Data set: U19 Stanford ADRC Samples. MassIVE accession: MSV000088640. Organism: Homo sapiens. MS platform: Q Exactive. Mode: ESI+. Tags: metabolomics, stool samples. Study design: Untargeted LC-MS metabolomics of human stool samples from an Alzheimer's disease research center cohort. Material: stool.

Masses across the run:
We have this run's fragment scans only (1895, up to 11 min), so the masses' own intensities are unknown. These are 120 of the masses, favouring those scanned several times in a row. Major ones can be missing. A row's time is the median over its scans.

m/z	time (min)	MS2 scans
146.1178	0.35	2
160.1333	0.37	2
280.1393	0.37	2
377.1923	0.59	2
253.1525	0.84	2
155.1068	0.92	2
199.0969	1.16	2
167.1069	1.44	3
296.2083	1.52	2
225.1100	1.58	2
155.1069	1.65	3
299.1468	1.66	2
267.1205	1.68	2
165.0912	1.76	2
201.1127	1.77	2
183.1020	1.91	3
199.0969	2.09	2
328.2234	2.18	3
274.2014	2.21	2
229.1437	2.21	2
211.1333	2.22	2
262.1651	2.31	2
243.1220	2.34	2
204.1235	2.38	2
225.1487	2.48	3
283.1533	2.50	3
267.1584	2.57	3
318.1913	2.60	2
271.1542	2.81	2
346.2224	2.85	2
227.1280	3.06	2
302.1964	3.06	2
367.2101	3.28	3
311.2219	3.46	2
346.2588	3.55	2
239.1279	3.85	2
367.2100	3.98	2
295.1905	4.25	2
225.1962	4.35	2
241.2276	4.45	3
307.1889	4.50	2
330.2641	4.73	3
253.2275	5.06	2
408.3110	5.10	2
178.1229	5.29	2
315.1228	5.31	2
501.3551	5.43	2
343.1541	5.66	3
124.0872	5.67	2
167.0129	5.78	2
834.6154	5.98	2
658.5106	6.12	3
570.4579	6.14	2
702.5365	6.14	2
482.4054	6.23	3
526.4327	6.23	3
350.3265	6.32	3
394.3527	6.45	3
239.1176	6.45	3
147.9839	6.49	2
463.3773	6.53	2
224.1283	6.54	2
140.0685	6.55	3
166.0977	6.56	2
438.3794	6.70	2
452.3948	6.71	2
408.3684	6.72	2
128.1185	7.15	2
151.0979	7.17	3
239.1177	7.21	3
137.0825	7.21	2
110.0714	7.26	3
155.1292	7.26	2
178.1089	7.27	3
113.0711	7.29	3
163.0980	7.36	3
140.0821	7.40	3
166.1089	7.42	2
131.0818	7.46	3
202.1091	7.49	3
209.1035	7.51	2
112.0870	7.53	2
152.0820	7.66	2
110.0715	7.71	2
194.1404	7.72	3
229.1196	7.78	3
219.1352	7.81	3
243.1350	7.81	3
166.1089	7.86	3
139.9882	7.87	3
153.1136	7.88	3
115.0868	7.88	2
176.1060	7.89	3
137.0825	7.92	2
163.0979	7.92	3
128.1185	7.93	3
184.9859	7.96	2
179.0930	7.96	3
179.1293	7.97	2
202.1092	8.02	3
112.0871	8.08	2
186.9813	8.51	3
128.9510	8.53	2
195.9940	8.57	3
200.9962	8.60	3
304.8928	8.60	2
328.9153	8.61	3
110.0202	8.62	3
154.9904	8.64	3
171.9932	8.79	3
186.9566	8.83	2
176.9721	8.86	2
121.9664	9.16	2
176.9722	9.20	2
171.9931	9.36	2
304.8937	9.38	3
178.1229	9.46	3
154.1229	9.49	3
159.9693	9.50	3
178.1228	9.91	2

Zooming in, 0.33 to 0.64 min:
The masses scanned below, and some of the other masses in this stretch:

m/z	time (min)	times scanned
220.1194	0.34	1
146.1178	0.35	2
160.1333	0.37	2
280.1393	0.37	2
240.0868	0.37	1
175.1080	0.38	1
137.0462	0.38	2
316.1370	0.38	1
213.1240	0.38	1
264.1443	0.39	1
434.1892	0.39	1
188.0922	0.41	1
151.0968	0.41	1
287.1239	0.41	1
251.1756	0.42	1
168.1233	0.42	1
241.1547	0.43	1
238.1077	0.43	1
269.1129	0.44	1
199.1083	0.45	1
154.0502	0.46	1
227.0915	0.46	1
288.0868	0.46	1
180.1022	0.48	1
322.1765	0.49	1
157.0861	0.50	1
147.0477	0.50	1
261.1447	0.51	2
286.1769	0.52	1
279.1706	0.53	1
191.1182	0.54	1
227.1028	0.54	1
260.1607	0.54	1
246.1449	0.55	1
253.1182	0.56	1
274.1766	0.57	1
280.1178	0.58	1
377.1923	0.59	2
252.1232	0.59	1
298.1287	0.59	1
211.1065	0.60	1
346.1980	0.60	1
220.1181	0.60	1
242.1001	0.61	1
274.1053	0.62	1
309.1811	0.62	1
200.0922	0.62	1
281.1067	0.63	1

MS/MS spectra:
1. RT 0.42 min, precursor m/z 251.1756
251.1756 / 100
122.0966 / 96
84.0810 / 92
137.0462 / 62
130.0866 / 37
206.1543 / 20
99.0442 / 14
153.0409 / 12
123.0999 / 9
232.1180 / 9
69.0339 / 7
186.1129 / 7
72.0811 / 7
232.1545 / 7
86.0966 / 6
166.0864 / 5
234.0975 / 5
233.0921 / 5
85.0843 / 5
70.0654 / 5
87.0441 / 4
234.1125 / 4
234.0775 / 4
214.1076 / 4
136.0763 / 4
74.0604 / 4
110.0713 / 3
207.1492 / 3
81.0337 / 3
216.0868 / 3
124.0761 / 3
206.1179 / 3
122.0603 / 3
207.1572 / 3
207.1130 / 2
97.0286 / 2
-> Neutral losses: CH3NO to 206.1543. Fragments with one fitting formula: 130.0866 C6H12NO2+, 122.0966 C8H12N+, 99.0442 C5H7O2+, 86.0966 C5H12N+, 84.0810 C5H10N+, 72.0811 C4H10N+, 69.0339 C4H5O+. Possible markers: 84.0810 (lysine or pipecolate immonium). Formula: undetermined. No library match.

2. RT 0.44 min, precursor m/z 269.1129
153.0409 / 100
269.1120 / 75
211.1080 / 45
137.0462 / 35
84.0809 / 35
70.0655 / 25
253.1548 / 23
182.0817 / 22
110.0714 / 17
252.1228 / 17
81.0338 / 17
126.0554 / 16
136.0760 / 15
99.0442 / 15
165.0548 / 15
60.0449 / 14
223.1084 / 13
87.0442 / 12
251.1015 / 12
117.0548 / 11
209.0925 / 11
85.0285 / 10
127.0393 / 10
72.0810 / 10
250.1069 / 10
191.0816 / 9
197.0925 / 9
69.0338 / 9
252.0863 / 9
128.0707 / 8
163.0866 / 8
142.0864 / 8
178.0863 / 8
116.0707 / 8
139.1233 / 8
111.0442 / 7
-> Neutral losses: H2O to 251.1015, CH2O2 to 223.1084, C2H4O2 to 209.0925. Fragments with one fitting formula: 142.0864 C7H12NO2+, 139.1233 C8H15N2+, 137.0462 C5H5N4O+, 136.0760 C8H10NO+, 128.0707 C6H10NO2+, 127.0393 C6H7O3+, 126.0554 C6H8NO2+, 117.0548 C5H9O3+, 116.0707 C5H10NO2+, 111.0442 C6H7O2+, 110.0714 C5H8N3+, 99.0442 C5H7O2+, 87.0442 C4H7O2+, 85.0285 C4H5O2+, 84.0809 C5H10N+, 81.0338 C5H5O+, 72.0810 C4H10N+, 70.0655 C4H8N+, 69.0338 C4H5O+, 60.0449 C2H6NO+. Possible markers: 136.0760 (tyrosine immonium), 110.0714 (histidine immonium), 84.0809 (lysine or pipecolate immonium). Formula: undetermined. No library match.

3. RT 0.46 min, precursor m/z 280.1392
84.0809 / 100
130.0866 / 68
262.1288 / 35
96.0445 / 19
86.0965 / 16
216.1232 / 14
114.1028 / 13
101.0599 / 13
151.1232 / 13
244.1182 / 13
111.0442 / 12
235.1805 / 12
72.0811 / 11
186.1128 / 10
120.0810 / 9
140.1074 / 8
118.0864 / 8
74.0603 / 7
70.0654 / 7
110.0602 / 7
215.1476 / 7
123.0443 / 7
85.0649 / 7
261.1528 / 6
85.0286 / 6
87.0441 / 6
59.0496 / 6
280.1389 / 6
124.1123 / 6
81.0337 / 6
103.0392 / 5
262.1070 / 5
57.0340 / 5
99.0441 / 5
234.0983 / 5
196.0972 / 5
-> Likely formula C11H21NO7 ([M+H]+, ion C11H22NO7+). A better scan would help confirm this.
Fragment ions:
- 280.1389 C11H22NO7+ precursor
- 262.1288 C11H20NO6+ loss of H2O
- 244.1182 C11H18NO5+ loss of 2 H2O
- 234.0983 C9H16NO6+ loss of C2H6O
- 216.1232 C10H18NO4+ loss of CH2O2 + H2O
- 196.0972 C10H14NO3+
- 186.1128 C9H16NO3+ loss of C2H6O4
- 140.1074 C8H14NO+
- 130.0866 C6H12NO2+
- 124.1123 C8H14N+
- 123.0443 C7H7O2+
- 120.0810 C8H10N+
- 118.0864 C5H12NO2+
- 111.0442 C6H7O2+
- 110.0602 C6H8NO+
- 103.0392 C4H7O3+
- 101.0599 C5H9O2+
- 99.0441 C5H7O2+
- 96.0445 C5H6NO+
- 87.0441 C4H7O2+
- 86.0965 C5H12N+
- 85.0649 C5H9O+
- 85.0286 C4H5O2+
- 84.0809 C5H10N+
- 81.0337 C5H5O+
- 74.0603 C3H8NO+
- 72.0811 C4H10N+
- 70.0654 C4H8N+
- 59.0496 C3H7O+
- 57.0340 C3H5O+
Ranked candidates for C11H21NO7 [M+H]+:
- N-(1-Deoxy-1-fructosyl)valine, CC(C)C(NCC1(O)OC(CO)C(O)C1O)C(=O)O: 9%
- CC(C)C(NCC(=O)C(O)C(O)C(O)CO)C(=O)O: 6%
- N-(1-deoxy-fructopyranos-1-yl)-valine betaine, CC(C)C(NCC1(O)OCC(O)C(O)C1O)C(=O)O: 4%
- none of these: 81%

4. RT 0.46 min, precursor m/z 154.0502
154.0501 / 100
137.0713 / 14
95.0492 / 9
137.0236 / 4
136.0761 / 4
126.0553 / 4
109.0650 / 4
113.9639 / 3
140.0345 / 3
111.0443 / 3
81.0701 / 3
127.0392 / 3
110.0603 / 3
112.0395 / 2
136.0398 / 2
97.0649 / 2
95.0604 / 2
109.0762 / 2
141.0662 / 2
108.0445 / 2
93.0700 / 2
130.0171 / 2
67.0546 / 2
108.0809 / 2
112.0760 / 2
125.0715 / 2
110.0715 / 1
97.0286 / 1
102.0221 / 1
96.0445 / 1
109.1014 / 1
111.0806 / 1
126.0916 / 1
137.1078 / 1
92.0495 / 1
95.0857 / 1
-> Likely formula C7H7NO3 ([M+H]+, ion C7H8NO3+).

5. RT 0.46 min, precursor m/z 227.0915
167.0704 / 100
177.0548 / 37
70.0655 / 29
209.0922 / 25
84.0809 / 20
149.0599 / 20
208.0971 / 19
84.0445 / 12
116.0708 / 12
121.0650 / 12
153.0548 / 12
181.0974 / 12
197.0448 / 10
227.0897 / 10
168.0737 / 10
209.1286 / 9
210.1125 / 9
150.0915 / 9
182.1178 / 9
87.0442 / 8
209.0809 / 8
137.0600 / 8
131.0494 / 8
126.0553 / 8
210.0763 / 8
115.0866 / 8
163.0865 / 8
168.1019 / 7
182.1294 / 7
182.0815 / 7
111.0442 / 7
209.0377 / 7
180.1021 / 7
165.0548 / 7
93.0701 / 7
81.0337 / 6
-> Neutral losses: C2H4O2 to 167.0704. Fragments with one fitting formula: 153.0548 C8H9O3+, 150.0915 C9H12NO+, 137.0600 C8H9O2+, 121.0650 C8H9O+, 116.0708 C5H10NO2+, 115.0866 C5H11N2O+, 111.0442 C6H7O2+, 93.0701 C7H9+, 87.0442 C4H7O2+, 84.0809 C5H10N+, 84.0445 C4H6NO+, 81.0337 C5H5O+, 70.0655 C4H8N+. Possible markers: 84.0809 (lysine or pipecolate immonium), 70.0655 (proline immonium). Formula: undetermined. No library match.

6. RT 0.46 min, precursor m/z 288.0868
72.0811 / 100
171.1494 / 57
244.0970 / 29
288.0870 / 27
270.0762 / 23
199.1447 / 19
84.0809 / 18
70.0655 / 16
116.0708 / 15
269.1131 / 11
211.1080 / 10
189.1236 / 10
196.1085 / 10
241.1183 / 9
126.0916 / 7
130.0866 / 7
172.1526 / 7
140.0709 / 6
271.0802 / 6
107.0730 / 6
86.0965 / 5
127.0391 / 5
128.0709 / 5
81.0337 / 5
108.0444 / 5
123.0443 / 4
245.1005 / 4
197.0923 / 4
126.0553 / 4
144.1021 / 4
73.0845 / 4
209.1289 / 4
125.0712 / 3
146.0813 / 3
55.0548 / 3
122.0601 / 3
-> Composition C15H14NO5+; not identified further. A better scan would help confirm this.

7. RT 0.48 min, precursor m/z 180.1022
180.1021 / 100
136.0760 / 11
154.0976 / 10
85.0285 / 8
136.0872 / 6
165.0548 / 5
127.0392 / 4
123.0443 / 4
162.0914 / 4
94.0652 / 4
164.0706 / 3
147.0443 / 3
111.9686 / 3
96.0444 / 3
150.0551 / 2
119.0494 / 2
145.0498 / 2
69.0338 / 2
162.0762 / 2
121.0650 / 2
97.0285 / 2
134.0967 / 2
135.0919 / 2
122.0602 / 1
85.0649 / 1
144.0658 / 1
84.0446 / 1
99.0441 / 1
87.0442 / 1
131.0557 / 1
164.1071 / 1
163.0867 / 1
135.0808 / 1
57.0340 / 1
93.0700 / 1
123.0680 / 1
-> Neutral losses: H2O to 162.0914, CH2O2 to 134.0967. Fragments with one fitting formula: 164.1071 C10H14NO+, 136.0872 C7H10N3+, 136.0760 C8H10NO+, 135.0919 C8H11N2+, 135.0808 C9H11O+, 134.0967 C9H12N+, 123.0443 C7H7O2+, 122.0602 C7H8NO+, 121.0650 C8H9O+, 99.0441 C5H7O2+, 97.0285 C5H5O2+, 96.0444 C5H6NO+, 94.0652 C6H8N+, 93.0700 C7H9+, 87.0442 C4H7O2+, 85.0649 C5H9O+, 85.0285 C4H5O2+, 84.0446 C4H6NO+, 69.0338 C4H5O+, 57.0340 C3H5O+. Possible markers: 136.0760 (tyrosine immonium). Formula: undetermined. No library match.

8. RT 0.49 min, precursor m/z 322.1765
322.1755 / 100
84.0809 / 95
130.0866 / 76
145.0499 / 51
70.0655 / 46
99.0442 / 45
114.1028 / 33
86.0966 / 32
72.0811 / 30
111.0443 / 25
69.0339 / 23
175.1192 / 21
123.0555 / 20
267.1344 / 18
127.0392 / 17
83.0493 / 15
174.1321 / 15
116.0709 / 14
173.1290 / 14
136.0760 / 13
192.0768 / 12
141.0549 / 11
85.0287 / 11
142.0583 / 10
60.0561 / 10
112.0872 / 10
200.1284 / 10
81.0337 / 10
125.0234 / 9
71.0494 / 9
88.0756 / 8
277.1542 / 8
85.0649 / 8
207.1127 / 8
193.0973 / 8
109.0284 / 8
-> Ranked ion formulas (unconfirmed): C16H24N3O4+, score 0.75. If right, neutral C16H23N3O4, [M+H]+. Assuming C16H24N3O4+: assigned ions: 277.1542 C15H21N2O3+, 267.1344 C13H19N2O4+, 207.1127 C11H15N2O2+, 200.1284 C10H18NO3+, 193.0973 C10H13N2O2+, 192.0768 C9H10N3O2+, 173.1290 C8H17N2O2+, 145.0499 C6H9O4+, 141.0549 C7H9O3+, 136.0760 C8H10NO+, 130.0866 C6H12NO2+, 127.0392 C6H7O3+, 125.0234 C6H5O3+, 123.0555 C6H7N2O+, 116.0709 C5H10NO2+, 114.1028 C5H12N3+, 112.0872 C5H10N3+, 111.0443 C6H7O2+, 109.0284 C6H5O2+, 99.0442 C5H7O2+, 88.0756 C4H10NO+, 86.0966 C5H12N+, 85.0649 C5H9O+, 85.0287 C4H5O2+, 84.0809 C5H10N+, 83.0493 C5H7O+, 81.0337 C5H5O+, 72.0811 C4H10N+, 71.0494 C4H7O+, 70.0655 C4H8N+, 69.0339 C4H5O+. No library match.

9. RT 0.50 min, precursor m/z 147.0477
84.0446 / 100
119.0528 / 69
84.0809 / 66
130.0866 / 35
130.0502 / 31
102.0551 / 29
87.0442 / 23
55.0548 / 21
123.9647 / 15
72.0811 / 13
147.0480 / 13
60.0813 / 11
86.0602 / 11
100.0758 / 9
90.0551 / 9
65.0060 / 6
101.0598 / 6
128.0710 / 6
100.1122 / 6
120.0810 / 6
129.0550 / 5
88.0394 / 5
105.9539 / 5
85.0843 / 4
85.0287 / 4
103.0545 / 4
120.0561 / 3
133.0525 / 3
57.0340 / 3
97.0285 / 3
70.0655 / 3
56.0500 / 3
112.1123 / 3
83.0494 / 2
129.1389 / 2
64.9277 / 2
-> Neutral losses: CO to 119.0528. Fragments with one fitting formula: 101.0598 C5H9O2+, 87.0442 C4H7O2+, 86.0602 C4H8NO+, 84.0446 C4H6NO+, 55.0548 C4H7+. Possible markers: 84.0446 (glutamate or glutamine fragment). Formula: undetermined. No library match.

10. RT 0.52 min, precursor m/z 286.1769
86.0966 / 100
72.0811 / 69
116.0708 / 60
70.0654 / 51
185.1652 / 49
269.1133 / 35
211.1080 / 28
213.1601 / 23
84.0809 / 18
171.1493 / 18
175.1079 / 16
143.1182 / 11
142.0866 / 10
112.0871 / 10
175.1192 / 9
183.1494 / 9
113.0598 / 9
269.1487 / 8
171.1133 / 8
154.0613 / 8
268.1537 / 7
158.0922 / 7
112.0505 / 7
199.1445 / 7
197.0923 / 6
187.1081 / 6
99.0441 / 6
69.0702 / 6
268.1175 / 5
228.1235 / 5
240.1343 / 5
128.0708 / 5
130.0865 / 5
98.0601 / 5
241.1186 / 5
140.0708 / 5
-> Likely formula C13H23N3O4 ([M+H]+, ion C13H24N3O4+).
Fragment ions:
- 241.1186 C11H17N2O4+ loss of C2H7N
- 240.1343 C11H18N3O3+ loss of C2H6O
- 228.1235 C11H18NO4+ loss of C2H6N2
- 213.1601 C11H21N2O2+ loss of C2H3NO2
- 211.1080 C10H15N2O3+ loss of C3H9NO
- 199.1445 C10H19N2O2+ loss of C3H5NO2
- 197.0923 C9H13N2O3+ loss of C4H11NO
- 187.1081 C8H15N2O3+ loss of C5H9NO
- 185.1652 C10H21N2O+
- 183.1494 C10H19N2O+
- 175.1079 C7H15N2O3+
- 171.1493 C9H19N2O+
- 171.1133 C8H15N2O2+
- 158.0922 C6H12N3O2+
- 154.0613 C6H8N3O2+
- 143.1182 C7H15N2O+
- 142.0866 C7H12NO2+
- 140.0708 C7H10NO2+
- 130.0865 C6H12NO2+
- 128.0708 C6H10NO2+
- 116.0708 C5H10NO2+
- 113.0598 C6H9O2+
- 112.0871 C5H10N3+
- 112.0505 C4H6N3O+
- 99.0441 C5H7O2+
- 98.0601 C5H8NO+
- 86.0966 C5H12N+
- 84.0809 C5H10N+
- 72.0811 C4H10N+
- 70.0654 C4H8N+
- 69.0702 C5H9+
Ranked candidates for C13H23N3O4 [M+H]+:
- CC(C)CC(N)C(=O)NCC(=O)N1CCCC1C(=O)O: 15%
- Gly-Leu-Pro, CC(C)CC(NC(=O)CN)C(=O)N1CCCC1C(=O)O: 10%
- Gly-Ile-Pro, CCC(C)C(NC(=O)CN)C(=O)N1CCCC1C(=O)O: 7%
- Ile-Gly-Pro, CCC(C)C(N)C(=O)NCC(=O)N1CCCC1C(=O)O: 6%
- none of these: 62%

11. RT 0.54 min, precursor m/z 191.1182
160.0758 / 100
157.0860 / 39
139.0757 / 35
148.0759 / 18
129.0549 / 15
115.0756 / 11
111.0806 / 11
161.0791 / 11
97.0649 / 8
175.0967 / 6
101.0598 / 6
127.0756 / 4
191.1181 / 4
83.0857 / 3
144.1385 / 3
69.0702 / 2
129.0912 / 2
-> Tentatively N-Methylserotonin, CNCCc1c[nH]c2ccc(O)cc12 (C11H14N2O, [M+H]+). Likely class: Indoles and derivatives.
Fragment ions:
- 191.1181 C11H15N2O+ precursor
- 160.0758 C10H10NO+ loss of CH5N
- 148.0759 C9H10NO+ loss of C2H5N
- 111.0806 C7H11O+ loss of C4H4N2
- 97.0649 C6H9O+ loss of C5H6N2
Ranked candidates for C11H14N2O [M+H]+:
- N-Methylserotonin, CNCCc1c[nH]c2ccc(O)cc12: 60%
- Norpsilocin, CNCCc1c[nH]c2cccc(O)c12: 8%
- none of these: 32%

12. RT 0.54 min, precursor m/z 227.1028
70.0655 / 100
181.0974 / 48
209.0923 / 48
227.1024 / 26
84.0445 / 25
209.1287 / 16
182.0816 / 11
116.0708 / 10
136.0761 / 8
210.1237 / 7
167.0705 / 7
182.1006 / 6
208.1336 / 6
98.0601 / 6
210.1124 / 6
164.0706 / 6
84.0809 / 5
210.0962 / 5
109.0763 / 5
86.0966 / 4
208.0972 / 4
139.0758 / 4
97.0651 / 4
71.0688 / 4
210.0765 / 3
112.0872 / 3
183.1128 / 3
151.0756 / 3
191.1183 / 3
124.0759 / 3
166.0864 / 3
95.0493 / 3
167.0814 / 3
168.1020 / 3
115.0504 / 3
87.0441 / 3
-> Likely Cyclo(Pro-Glu), O=C(O)CCC1NC(=O)C2CCCN2C1=O or a close isomer (C10H14N2O4, [M+H]+).
Fragment ions:
- 227.1024 C10H15N2O4+ precursor
- 209.0923 C10H13N2O3+ loss of H2O
- 182.0816 C9H12NO3+ loss of CH3NO
- 181.0974 C9H13N2O2+ loss of CH2O2
- 167.0705 C9H11O3+ loss of CH4N2O
- 164.0706 C9H10NO2+ loss of CH5NO2
- 136.0761 C8H10NO+ loss of C2H5NO3
- 116.0708 C5H10NO2+
- 109.0763 C6H9N2+
- 98.0601 C5H8NO+
- 86.0966 C5H12N+
- 84.0809 C5H10N+
- 84.0445 C4H6NO+
- 70.0655 C4H8N+

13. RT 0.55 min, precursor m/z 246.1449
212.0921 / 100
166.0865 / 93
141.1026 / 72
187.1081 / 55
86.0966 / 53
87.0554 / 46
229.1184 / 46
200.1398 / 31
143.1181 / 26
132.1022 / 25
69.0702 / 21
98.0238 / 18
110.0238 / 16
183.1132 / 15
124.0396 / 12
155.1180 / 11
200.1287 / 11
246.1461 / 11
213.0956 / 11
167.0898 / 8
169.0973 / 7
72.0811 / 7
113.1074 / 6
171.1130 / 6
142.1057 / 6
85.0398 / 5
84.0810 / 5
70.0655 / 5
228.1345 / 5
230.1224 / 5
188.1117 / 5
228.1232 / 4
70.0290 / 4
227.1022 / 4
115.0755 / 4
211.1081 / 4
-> Likely formula C10H19N3O4 ([M+H]+, ion C10H20N3O4+).
Fragment ions:
- 246.1461 C10H20N3O4+ precursor
- 229.1184 C10H17N2O4+ loss of NH3
- 228.1345 C10H18N3O3+ loss of H2O
- 200.1398 C9H18N3O2+ loss of CH2O2
- 187.1081 C8H15N2O3+ loss of C2H5NO
- 183.1132 C9H15N2O2+ loss of CH5NO2
- 171.1130 C8H15N2O2+ loss of C2H5NO2
- 169.0973 C8H13N2O2+ loss of C2H7NO2
- 166.0865 C9H12NO2+
- 155.1180 C8H15N2O+ loss of C2H5NO3
- 143.1181 C7H15N2O+
- 141.1026 C7H13N2O+
- 132.1022 C6H14NO2+
- 124.0396 C6H6NO2+
- 113.1074 C6H13N2+
- 110.0238 C5H4NO2+
- 98.0238 C4H4NO2+
- 87.0554 C3H7N2O+
- 86.0966 C5H12N+
- 85.0398 C3H5N2O+
- 84.0810 C5H10N+
- 72.0811 C4H10N+
- 70.0655 C4H8N+
- 69.0702 C5H9+
Ranked candidates for C10H19N3O4 [M+H]+:
- Asparaginyl-Isoleucine, CCC(C)C(NC(=O)C(N)CC(N)=O)C(=O)O: 18%
- Asn-Leu, CC(C)CC(NC(=O)C(N)CC(N)=O)C(=O)O: 4%
- none of these: 78%

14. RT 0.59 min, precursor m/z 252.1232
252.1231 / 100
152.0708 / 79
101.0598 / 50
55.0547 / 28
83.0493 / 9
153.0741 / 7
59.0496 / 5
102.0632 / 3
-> Composition C13H18NO4+; not identified further.
Fragment ions:
- 252.1231 C13H18NO4+ precursor
- 152.0708 C8H10NO2+
- 101.0598 C5H9O2+
- 83.0493 C5H7O+
- 59.0496 C3H7O+
- 55.0547 C4H7+

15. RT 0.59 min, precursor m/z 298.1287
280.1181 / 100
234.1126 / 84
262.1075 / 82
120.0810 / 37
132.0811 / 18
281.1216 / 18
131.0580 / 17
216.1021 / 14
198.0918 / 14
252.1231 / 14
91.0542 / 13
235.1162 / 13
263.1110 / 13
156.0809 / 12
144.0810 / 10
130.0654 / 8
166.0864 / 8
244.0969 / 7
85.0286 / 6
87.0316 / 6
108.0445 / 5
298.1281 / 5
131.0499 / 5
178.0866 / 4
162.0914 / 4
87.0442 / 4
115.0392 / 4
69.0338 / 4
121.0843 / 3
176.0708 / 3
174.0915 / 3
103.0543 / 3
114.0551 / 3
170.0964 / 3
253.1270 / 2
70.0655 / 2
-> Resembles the [M+H]+ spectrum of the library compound (O=CC(NC(Cc1ccccc1)C(=O)O)C(O)C(O)C(O)CO, m/z 328.1391); the precursor differs by -CH2O. (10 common, 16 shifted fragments) Ion C14H20NO6+, neutral C14H19NO6. The scaffold is a hypothesis.
Fragment ions:
- 298.1281 C14H20NO6+ precursor
- 280.1181 C14H18NO5+ loss of H2O
- 262.1075 C14H16NO4+ loss of 2 H2O
- 252.1231 C13H18NO4+ loss of CH2O2
- 244.0969 C14H14NO3+ loss of 3 H2O
- 234.1126 C13H16NO3+ loss of CH2O2 + H2O
- 216.1021 C13H14NO2+
- 198.0918 C13H12NO+
- 178.0866 C10H12NO2+
- 174.0915 C11H12NO+
- 170.0964 C12H12N+
- 166.0864 C9H12NO2+
- 162.0914 C10H12NO+
- 156.0809 C11H10N+
- 144.0810 C10H10N+
- 132.0811 C9H10N+
- 131.0499 C9H7O+
- 130.0654 C9H8N+
- 120.0810 C8H10N+
- 114.0551 C5H8NO2+
- 103.0543 C8H7+
- 91.0542 C7H7+
- 87.0442 C4H7O2+
- 85.0286 C4H5O2+
- 69.0338 C4H5O+

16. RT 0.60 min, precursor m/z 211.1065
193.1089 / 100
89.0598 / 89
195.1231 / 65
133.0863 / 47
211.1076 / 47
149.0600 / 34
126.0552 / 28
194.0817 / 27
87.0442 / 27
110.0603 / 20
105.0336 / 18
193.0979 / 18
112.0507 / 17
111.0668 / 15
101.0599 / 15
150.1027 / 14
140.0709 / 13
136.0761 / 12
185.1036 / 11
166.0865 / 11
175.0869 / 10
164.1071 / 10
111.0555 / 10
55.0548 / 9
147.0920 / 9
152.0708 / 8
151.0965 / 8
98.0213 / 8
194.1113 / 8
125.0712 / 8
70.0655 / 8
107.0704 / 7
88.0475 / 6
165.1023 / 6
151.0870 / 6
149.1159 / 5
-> Fragments with one fitting formula: 166.0865 C9H12NO2+, 165.1023 C9H13N2O+, 164.1071 C10H14NO+, 152.0708 C8H10NO2+, 151.0965 C6H15O4+, 151.0870 C8H11N2O+, 150.1027 C8H12N3+, 147.0920 C9H11N2+, 140.0709 C7H10NO2+, 136.0761 C8H10NO+, 133.0863 C6H13O3+, 126.0552 C6H8NO2+, 125.0712 C6H9N2O+, 111.0555 C5H7N2O+, 110.0603 C6H8NO+, 107.0704 C4H11O3+, 101.0599 C5H9O2+, 89.0598 C4H9O2+, 87.0442 C4H7O2+, 70.0655 C4H8N+, 55.0548 C4H7+. Possible markers: 133.0863 (polyethylene glycol unit), 89.0598 (polyethylene glycol unit). Formula: undetermined. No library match.

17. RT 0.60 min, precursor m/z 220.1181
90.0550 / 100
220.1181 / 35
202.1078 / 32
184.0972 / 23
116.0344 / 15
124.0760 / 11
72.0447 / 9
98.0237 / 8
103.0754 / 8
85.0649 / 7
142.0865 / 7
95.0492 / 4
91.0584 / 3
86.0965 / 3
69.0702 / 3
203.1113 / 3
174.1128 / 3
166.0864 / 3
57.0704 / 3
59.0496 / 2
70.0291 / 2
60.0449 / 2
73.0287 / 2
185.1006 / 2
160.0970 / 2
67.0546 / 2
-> C9H17NO5, seen as [M+H]+. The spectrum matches pantothenic acid, CC(C)(CO)C(O)C(=O)NCCC(=O)O (MSI level 2).
Fragment ions:
- 220.1181 C9H18NO5+ precursor
- 202.1078 C9H16NO4+ loss of H2O
- 184.0972 C9H14NO3+ loss of 2 H2O
- 174.1128 C8H16NO3+ loss of CH2O2
- 166.0864 C9H12NO2+ loss of 3 H2O
- 160.0970 C7H14NO3+ (piece *CNC(=O)C(O)C(C)(C)CO)
- 142.0865 C7H12NO2+ loss of C2H6O3
- 124.0760 C7H10NO+
- 116.0344 C4H6NO3+ (piece *C(=O)NCCC(=O)O)
- 103.0754 C5H11O2+ (piece *C(O)C(C)(C)CO)
- 98.0237 C4H4NO2+
- 95.0492 C6H7O+
- 90.0550 C3H8NO2+
- 86.0965 C5H12N+
- 85.0649 C5H9O+
- 73.0287 C3H5O2+
- 72.0447 C3H6NO+
- 70.0291 C3H4NO+
- 69.0702 C5H9+
- 67.0546 C5H7+
- 59.0496 C3H7O+
- 57.0704 C4H9+

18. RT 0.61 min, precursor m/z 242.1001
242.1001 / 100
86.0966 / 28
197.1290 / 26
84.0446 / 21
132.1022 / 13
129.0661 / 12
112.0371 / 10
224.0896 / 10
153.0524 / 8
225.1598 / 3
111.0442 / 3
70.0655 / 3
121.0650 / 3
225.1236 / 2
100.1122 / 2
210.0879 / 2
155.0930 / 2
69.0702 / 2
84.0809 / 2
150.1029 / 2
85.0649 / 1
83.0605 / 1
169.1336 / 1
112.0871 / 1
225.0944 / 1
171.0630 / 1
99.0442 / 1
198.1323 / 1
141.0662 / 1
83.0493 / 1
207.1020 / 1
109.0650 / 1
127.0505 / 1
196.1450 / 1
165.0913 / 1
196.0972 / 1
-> Appears at about the same time as scan 17, and the two masses fit one molecule, C9H17NO5, as [M+H]+ there and [M+Na]+ here. Tentatively pantothenic acid, CC(C)(CO)C(O)C(=O)NCCC(=O)O (C9H17NO5, [M+Na]+).
Fragment ions:
- 242.1001 C9H17NNaO5+ precursor
- 224.0896 C9H15NNaO4+ loss of H2O
- 153.0524 C6H10NaO3+ loss of C3H7NO2
- 132.1022 C6H14NO2+
- 121.0650 C8H9O+
- 112.0371 C3H7NNaO2+
- 111.0442 C6H7O2+
- 100.1122 C6H14N+
- 86.0966 C5H12N+
- 85.0649 C5H9O+
- 84.0809 C5H10N+
- 84.0446 C4H6NO+
- 70.0655 C4H8N+
- 69.0702 C5H9+
Ranked candidates for C9H17NO5 [M+Na]+:
- pantothenic acid, CC(C)(CO)C(O)C(=O)NCCC(=O)O: 60%
- none of these: 40%

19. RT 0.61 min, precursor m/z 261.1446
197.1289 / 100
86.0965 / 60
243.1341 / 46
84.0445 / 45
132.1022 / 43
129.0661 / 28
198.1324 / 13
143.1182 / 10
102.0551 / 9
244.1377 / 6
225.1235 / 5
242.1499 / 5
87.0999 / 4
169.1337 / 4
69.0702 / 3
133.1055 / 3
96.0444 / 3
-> Likely formula C11H20N2O5 ([M+H]+, ion C11H21N2O5+). Likely class: Carboxylic acids and derivatives.
Fragment ions:
- 243.1341 C11H19N2O4+ loss of H2O
- 225.1235 C11H17N2O3+ loss of 2 H2O
- 197.1289 C10H17N2O2+ loss of CH2O2 + H2O
- 143.1182 C7H15N2O+
- 132.1022 C6H14NO2+
- 129.0661 C5H9N2O2+
- 102.0551 C4H8NO2+
- 86.0965 C5H12N+
- 84.0445 C4H6NO+
Ranked candidates for C11H20N2O5 [M+H]+:
- glutamylisoleucine, CCC(C)C(NC(=O)C(N)CCC(=O)O)C(=O)O: 43%
- Glu-Leu, CC(C)CC(NC(=O)C(N)CCC(=O)O)C(=O)O: 3%
- gamma-Glu-Ile, CCC(C)C(NC(=O)CCC(N)C(=O)O)C(=O)O: 3%
- none of these: 51%

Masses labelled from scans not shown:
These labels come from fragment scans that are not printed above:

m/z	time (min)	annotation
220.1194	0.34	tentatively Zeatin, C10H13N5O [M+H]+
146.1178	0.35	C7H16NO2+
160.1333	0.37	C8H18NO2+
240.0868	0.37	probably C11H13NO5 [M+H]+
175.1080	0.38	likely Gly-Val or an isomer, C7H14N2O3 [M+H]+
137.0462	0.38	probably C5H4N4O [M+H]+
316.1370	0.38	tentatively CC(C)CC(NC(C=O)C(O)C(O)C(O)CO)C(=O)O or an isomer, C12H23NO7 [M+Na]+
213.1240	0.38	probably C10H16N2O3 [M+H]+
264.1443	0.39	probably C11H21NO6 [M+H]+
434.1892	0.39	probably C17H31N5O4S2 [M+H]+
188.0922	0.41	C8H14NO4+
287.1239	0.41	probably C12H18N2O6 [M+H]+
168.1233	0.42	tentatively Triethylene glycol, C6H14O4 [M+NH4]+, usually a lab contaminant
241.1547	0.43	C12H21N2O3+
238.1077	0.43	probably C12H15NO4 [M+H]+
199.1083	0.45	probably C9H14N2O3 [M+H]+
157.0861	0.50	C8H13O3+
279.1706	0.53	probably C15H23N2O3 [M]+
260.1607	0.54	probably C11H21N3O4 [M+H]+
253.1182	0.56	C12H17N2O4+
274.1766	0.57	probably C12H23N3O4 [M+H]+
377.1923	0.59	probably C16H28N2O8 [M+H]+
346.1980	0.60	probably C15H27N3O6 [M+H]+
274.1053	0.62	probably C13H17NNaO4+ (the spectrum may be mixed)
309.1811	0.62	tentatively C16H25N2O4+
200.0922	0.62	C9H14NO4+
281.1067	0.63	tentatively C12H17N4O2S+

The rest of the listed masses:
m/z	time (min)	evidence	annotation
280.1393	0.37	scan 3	probably C11H21NO7 [M+H]+
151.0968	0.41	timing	probably [M+H]+ of the molecule that gives 168.1233 (tentatively Triethylene glycol), usually a lab contaminant
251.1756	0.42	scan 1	unassigned
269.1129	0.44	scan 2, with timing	probably [M+H-H2O]+ of the molecule that gives 287.1239 (C12H18N2O6)
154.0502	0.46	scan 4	probably C7H7NO3 [M+H]+
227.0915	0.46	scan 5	unassigned
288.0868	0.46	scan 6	probably C15H14NO5+
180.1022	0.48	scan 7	unassigned
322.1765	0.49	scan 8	unassigned
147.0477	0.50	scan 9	unassigned
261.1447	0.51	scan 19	probably C11H20N2O5 [M+H]+
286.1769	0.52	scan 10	probably C13H23N3O4 [M+H]+
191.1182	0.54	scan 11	tentatively N-Methylserotonin, C11H14N2O [M+H]+
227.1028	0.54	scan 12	likely Cyclo(Pro-Glu) or an isomer, C10H14N2O4 [M+H]+
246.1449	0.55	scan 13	probably C10H19N3O4 [M+H]+
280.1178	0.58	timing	probably [M+H-H2O]+ of the molecule that gives 298.1287 (C14H19NO6)
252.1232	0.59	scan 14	C13H18NO4+
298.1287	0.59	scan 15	probably C14H19NO6 [M+H]+
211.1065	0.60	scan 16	unassigned
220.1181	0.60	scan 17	putatively pantothenic acid, C9H17NO5 [M+H]+
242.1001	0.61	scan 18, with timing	probably [M+Na]+ of the molecule that gives 220.1181 (putatively pantothenic acid)

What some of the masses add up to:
- At 0.41 min, 2 masses probably come from one molecule, C12H18N2O6: 287.1239 [M+H]+ and 269.1129 [M+H-H2O]+.
- At 0.42 min, 2 masses probably come from one molecule, tentatively Triethylene glycol (C6H14O4), usually a lab contaminant: 168.1233 [M+NH4]+ and 151.0968 [M+H]+.
- At 0.59 min, 2 masses probably come from one molecule, C14H19NO6: 298.1287 [M+H]+ and 280.1178 [M+H-H2O]+.
- At 0.60 min, 2 masses probably come from one molecule, putatively pantothenic acid (C9H17NO5): 220.1181 [M+H]+ and 242.1001 [M+Na]+.